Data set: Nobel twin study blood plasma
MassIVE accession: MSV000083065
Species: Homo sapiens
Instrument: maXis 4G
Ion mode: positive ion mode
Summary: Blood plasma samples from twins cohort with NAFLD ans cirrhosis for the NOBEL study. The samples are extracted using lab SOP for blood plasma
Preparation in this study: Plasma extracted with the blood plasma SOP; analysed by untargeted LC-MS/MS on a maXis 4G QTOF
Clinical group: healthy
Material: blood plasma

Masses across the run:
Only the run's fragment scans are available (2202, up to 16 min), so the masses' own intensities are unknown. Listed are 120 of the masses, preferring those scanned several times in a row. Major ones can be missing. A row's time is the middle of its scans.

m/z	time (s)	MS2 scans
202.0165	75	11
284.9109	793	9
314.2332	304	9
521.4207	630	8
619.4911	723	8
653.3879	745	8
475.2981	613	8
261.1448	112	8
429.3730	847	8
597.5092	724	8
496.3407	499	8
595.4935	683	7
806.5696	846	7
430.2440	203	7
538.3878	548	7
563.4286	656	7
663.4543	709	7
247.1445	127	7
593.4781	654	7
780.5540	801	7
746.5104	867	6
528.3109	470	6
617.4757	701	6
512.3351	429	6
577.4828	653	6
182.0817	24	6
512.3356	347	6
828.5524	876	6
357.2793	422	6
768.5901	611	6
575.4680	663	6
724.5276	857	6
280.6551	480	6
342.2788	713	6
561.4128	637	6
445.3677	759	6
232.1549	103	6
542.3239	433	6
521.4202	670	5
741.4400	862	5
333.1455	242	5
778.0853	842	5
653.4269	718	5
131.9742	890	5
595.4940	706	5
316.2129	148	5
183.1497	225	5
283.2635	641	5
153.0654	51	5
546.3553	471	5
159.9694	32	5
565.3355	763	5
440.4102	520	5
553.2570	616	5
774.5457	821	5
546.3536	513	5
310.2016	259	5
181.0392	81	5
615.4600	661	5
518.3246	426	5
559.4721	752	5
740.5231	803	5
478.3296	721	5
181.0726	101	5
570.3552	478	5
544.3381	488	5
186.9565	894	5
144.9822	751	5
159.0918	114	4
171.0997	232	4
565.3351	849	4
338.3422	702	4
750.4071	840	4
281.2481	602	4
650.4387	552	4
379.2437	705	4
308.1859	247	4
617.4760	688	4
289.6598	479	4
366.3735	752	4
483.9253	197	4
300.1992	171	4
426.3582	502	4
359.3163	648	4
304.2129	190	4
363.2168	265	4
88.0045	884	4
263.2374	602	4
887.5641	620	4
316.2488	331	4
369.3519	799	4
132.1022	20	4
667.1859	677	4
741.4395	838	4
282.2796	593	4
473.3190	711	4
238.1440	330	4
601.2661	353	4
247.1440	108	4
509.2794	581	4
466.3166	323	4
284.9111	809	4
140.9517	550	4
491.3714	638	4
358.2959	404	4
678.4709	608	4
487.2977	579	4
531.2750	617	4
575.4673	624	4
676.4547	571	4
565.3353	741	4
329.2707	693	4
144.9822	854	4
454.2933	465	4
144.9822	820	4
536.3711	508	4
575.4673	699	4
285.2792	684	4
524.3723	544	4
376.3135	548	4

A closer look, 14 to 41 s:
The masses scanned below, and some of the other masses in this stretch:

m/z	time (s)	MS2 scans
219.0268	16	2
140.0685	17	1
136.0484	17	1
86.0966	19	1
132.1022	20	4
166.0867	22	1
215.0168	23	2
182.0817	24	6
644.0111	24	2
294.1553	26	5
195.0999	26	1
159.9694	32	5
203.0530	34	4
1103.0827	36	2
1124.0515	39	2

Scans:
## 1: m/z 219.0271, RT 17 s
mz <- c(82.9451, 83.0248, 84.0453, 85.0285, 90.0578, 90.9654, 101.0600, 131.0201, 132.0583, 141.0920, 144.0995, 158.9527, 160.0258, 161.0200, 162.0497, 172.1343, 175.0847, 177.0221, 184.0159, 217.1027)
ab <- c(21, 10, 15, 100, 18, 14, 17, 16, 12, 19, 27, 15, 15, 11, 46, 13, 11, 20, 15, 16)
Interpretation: Low-mass fragments fit 85.0285 C4H5O2+.

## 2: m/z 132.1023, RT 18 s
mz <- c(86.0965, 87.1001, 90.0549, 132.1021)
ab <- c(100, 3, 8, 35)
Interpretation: C6H14NO2+; most likely C6H13NO2 as [M+H]+. No structure assigned.
Structure candidates for C6H13NO2 [M+H]+, most likely first:
- 2-(propylamino)propanoic acid, CCCNC(C)C(=O)O 10%
- Leucine, CC(C)CC(N)C(=O)O 9%
- something else 81%
Assigned peaks:
- 132.1021: precursor
- 90.0549: C3H8NO2+ (loss of C3H6)
- 86.0965: C5H12N+ (loss of CH2O2)

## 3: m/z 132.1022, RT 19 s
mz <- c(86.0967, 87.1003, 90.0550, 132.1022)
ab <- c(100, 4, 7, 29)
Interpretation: C6H14NO2+; most likely C6H13NO2 as [M+H]+. No structure assigned.
Structure candidates for C6H13NO2 [M+H]+, most likely first:
- Leucine, CC(C)CC(N)C(=O)O 47%
- Isoleucine, CCC(C)C(N)C(=O)O 6%
- something else 47%
Assigned peaks:
- 132.1022: precursor
- 90.0550: C3H8NO2+ (loss of C3H6)
- 86.0967: C5H12N+ (loss of CH2O2)

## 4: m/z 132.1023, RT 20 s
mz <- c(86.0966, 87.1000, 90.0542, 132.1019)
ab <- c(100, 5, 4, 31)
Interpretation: C6H14NO2+; most likely C6H13NO2 as [M+H]+. No structure assigned.
Structure candidates for C6H13NO2 [M+H]+, most likely first:
- 2-(propylamino)propanoic acid, CCCNC(C)C(=O)O 10%
- Leucine, CC(C)CC(N)C(=O)O 9%
- something else 81%
Assigned peaks:
- 132.1019: precursor
- 86.0966: C5H12N+ (loss of CH2O2)

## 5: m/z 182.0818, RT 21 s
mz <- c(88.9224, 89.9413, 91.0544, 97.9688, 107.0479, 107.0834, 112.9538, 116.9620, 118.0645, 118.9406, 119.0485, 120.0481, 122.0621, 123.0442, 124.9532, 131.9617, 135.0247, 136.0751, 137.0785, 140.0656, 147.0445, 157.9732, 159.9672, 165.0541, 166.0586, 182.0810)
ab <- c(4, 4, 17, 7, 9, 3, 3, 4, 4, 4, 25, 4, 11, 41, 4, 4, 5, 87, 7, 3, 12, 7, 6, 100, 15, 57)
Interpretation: Likely Tyrosine, NC(Cc1ccc(O)cc1)C(=O)O (C9H11NO3, [M+H]+). Likely class: Carboxylic acids and derivatives.
Structure candidates for C9H11NO3 [M+H]+, most likely first:
- Tyrosine, NC(Cc1ccc(O)cc1)C(=O)O 87%
- something else 13%
Assigned peaks:
- 182.0810: precursor
- 165.0541: C9H9O3+ (loss of NH3)
- 147.0445: C9H7O2+ (loss of H2O + NH3)
- 136.0751: C8H10NO+ tyrosine immonium
- 123.0442: C7H7O2+ (loss of C2H5NO)
- 119.0485: C8H7O+ (loss of CH5NO2)
- 118.0645: C8H8N+ (loss of CH2O2 + H2O)
- 91.0544: C7H7+ benzyl/tropylium

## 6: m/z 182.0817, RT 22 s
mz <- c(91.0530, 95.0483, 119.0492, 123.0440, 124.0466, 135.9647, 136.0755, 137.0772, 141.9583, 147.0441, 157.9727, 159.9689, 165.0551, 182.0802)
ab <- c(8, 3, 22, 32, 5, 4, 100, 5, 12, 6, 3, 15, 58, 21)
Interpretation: Best structure, with high confidence: Tyrosine, NC(Cc1ccc(O)cc1)C(=O)O (C9H11NO3, [M+H]+). Likely class: Carboxylic acids and derivatives. A better scan would help confirm this.
Structure candidates for C9H11NO3 [M+H]+, most likely first:
- Tyrosine, NC(Cc1ccc(O)cc1)C(=O)O 91%
- something else 9%
Assigned peaks:
- 182.0802: precursor
- 165.0551: C9H9O3+ (loss of NH3)
- 147.0441: C9H7O2+ (loss of H2O + NH3)
- 136.0755: C8H10NO+ tyrosine immonium
- 123.0440: C7H7O2+ (loss of C2H5NO)
- 119.0492: C8H7O+ (loss of CH5NO2)

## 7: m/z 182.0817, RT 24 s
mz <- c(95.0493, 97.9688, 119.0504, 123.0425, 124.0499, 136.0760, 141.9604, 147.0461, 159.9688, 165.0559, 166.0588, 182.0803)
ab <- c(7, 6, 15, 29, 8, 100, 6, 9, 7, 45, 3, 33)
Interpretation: [M+H]+, C9H11NO3, NC(Cc1ccc(O)cc1)C(=O)O, Tyrosine [level 2].
Assigned peaks:
- 182.0803: precursor
- 136.0760: C8H10NO+ (loss of CH2O2)
- 95.0493: C6H7O+ (loss of C3H5NO2)

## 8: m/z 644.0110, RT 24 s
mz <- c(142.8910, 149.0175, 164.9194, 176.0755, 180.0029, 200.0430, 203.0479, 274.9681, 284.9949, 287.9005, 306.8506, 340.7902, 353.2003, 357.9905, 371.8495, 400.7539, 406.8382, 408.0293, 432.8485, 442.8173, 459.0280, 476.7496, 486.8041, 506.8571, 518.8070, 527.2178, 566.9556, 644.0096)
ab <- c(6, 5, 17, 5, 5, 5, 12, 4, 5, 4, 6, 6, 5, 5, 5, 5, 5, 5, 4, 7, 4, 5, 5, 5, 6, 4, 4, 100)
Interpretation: Reads as inorganic or metal-containing ion.

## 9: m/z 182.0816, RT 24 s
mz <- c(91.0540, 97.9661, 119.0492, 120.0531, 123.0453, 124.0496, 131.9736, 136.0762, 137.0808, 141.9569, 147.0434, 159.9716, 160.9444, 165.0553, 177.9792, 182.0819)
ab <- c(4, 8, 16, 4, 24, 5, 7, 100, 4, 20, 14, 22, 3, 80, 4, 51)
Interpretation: Precursor loses NH3 to 165.0553, H2O + NH3 to 147.0434, CH2O2 to 136.0762. Candidate ion formulas, none certain: C9H12NO3+ 0.88. If right, neutral C9H11NO3, [M+H]+. Under C9H12NO3+: assigned ions: 165.0553 C9H9O3+, 147.0434 C9H7O2+, 136.0762 C8H10NO+, 119.0492 C8H7O+, 91.0540 C7H7+.

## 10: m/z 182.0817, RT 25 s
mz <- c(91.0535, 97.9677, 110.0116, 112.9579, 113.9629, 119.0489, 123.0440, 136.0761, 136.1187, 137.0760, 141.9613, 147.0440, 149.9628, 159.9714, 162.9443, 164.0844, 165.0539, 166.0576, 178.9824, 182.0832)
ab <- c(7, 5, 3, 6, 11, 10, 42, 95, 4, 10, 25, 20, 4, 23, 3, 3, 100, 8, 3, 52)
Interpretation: Precursor loses H2O + NH3 to 147.0440, CH2O2 to 136.0761. Candidate ion formulas, none certain: C9H12NO3+ 0.84. If right, neutral C9H11NO3, [M+H]+. Under C9H12NO3+: fragment formulas: 165.0539 C9H9O3+, 147.0440 C9H7O2+, 136.0761 C8H10NO+, 123.0440 C7H7O2+, 119.0489 C8H7O+, 91.0535 C7H7+.

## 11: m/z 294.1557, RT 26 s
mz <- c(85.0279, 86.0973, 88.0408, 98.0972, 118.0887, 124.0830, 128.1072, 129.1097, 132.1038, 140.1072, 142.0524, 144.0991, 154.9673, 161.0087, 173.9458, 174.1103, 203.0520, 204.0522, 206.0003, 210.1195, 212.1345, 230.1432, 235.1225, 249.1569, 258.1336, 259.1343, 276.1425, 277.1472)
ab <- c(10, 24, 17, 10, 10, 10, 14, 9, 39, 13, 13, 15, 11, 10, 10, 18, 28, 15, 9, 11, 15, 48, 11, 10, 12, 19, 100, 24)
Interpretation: Ion formula C12H24NO7+; adduct and structure open. A better scan would help confirm this. Much of the strong signal is not assigned to this ion.

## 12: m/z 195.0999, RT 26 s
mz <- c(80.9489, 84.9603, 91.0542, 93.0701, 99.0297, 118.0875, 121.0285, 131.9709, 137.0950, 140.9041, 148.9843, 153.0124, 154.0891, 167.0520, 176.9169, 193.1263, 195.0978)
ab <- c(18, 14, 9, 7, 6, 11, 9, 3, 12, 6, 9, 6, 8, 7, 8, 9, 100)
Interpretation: Low-mass fragments fit 93.0701 C7H9+, 91.0542 C7H7+.

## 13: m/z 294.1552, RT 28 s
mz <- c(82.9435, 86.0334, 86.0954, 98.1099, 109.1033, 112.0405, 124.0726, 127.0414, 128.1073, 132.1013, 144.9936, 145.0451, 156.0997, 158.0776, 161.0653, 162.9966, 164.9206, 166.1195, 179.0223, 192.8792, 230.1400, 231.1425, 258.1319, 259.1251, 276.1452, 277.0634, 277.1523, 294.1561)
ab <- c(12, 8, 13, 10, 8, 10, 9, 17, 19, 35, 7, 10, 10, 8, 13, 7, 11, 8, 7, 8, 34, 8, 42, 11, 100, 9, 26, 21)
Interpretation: C12H24NO7+; most likely C12H23NO7 as [M+H]+. No structure assigned.
Assigned peaks:
- 294.1561: precursor
- 276.1452: C12H22NO6+ (loss of H2O)
- 132.1013: C6H14NO2+
- 128.1073: C7H14NO+
- 127.0414: C9H5N+•

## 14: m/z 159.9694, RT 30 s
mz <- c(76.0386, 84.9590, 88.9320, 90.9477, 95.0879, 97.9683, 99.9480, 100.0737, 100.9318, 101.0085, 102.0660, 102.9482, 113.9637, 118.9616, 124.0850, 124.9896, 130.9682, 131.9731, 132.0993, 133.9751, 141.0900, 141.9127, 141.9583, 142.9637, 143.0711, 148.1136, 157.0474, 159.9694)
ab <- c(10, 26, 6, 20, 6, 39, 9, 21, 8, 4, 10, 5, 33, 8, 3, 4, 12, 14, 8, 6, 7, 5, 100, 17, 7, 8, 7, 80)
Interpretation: Reads as inorganic or metal-containing ion.

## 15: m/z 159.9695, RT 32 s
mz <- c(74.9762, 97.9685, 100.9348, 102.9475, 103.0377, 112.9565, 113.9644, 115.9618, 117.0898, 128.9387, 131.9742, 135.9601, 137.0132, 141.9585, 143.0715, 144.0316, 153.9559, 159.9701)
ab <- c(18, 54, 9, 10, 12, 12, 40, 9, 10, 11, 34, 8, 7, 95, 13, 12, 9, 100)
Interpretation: Reads as inorganic or metal-containing ion.

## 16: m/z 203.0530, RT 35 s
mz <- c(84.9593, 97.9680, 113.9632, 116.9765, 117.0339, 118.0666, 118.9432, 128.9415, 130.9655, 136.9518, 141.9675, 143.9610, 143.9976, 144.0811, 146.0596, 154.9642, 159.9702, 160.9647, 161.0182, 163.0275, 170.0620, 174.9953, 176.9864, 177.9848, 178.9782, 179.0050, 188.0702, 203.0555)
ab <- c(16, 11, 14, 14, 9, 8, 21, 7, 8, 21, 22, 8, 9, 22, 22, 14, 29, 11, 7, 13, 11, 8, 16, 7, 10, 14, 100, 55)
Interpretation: Not annotated.

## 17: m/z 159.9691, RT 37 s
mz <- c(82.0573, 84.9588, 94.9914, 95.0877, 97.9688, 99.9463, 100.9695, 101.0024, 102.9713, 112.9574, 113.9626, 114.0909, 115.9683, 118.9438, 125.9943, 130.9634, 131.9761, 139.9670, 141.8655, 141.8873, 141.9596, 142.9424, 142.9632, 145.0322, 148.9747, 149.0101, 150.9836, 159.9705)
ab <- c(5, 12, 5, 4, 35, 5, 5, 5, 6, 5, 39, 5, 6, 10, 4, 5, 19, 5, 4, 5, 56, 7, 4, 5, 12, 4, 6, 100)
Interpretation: Reads as inorganic or metal-containing ion.

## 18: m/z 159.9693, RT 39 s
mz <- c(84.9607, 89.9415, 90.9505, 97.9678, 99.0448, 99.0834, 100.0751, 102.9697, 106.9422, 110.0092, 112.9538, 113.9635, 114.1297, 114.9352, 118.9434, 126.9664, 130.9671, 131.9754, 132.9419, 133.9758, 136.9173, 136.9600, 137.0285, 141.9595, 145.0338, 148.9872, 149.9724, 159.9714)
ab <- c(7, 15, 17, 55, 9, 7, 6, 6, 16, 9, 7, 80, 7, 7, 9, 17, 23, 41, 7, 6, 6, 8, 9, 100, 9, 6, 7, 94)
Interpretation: Reads as inorganic or metal-containing ion.

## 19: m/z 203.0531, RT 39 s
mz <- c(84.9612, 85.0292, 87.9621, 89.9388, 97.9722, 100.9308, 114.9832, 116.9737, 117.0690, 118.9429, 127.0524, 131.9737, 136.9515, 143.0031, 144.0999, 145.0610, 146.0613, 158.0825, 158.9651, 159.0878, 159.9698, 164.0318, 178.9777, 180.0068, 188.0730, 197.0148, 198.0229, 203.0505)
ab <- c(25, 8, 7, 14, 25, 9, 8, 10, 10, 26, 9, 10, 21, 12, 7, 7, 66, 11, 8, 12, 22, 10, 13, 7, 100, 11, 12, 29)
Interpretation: Best ion formula, uncertain: C12H11OS+. Possibly formed in the source. Much of the strong signal is not assigned to this ion.

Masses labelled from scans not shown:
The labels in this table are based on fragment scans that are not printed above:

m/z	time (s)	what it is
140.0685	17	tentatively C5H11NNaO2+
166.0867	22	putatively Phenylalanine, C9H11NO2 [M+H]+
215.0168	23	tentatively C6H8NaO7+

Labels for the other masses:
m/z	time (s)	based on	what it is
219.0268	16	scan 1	not assigned
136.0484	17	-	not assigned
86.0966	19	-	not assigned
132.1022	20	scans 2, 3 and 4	probably C6H13NO2 [M+H]+
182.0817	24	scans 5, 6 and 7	likely Tyrosine, C9H11NO3 [M+H]+
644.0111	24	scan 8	probably an inorganic or metal-containing ion
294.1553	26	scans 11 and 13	probably C12H23NO7 [M+H]+
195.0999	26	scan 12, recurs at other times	not assigned (perhaps background, or a peak's tail)
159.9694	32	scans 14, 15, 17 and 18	probably an inorganic or metal-containing ion
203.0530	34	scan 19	tentatively C12H11OS+ (the spectrum may be mixed)
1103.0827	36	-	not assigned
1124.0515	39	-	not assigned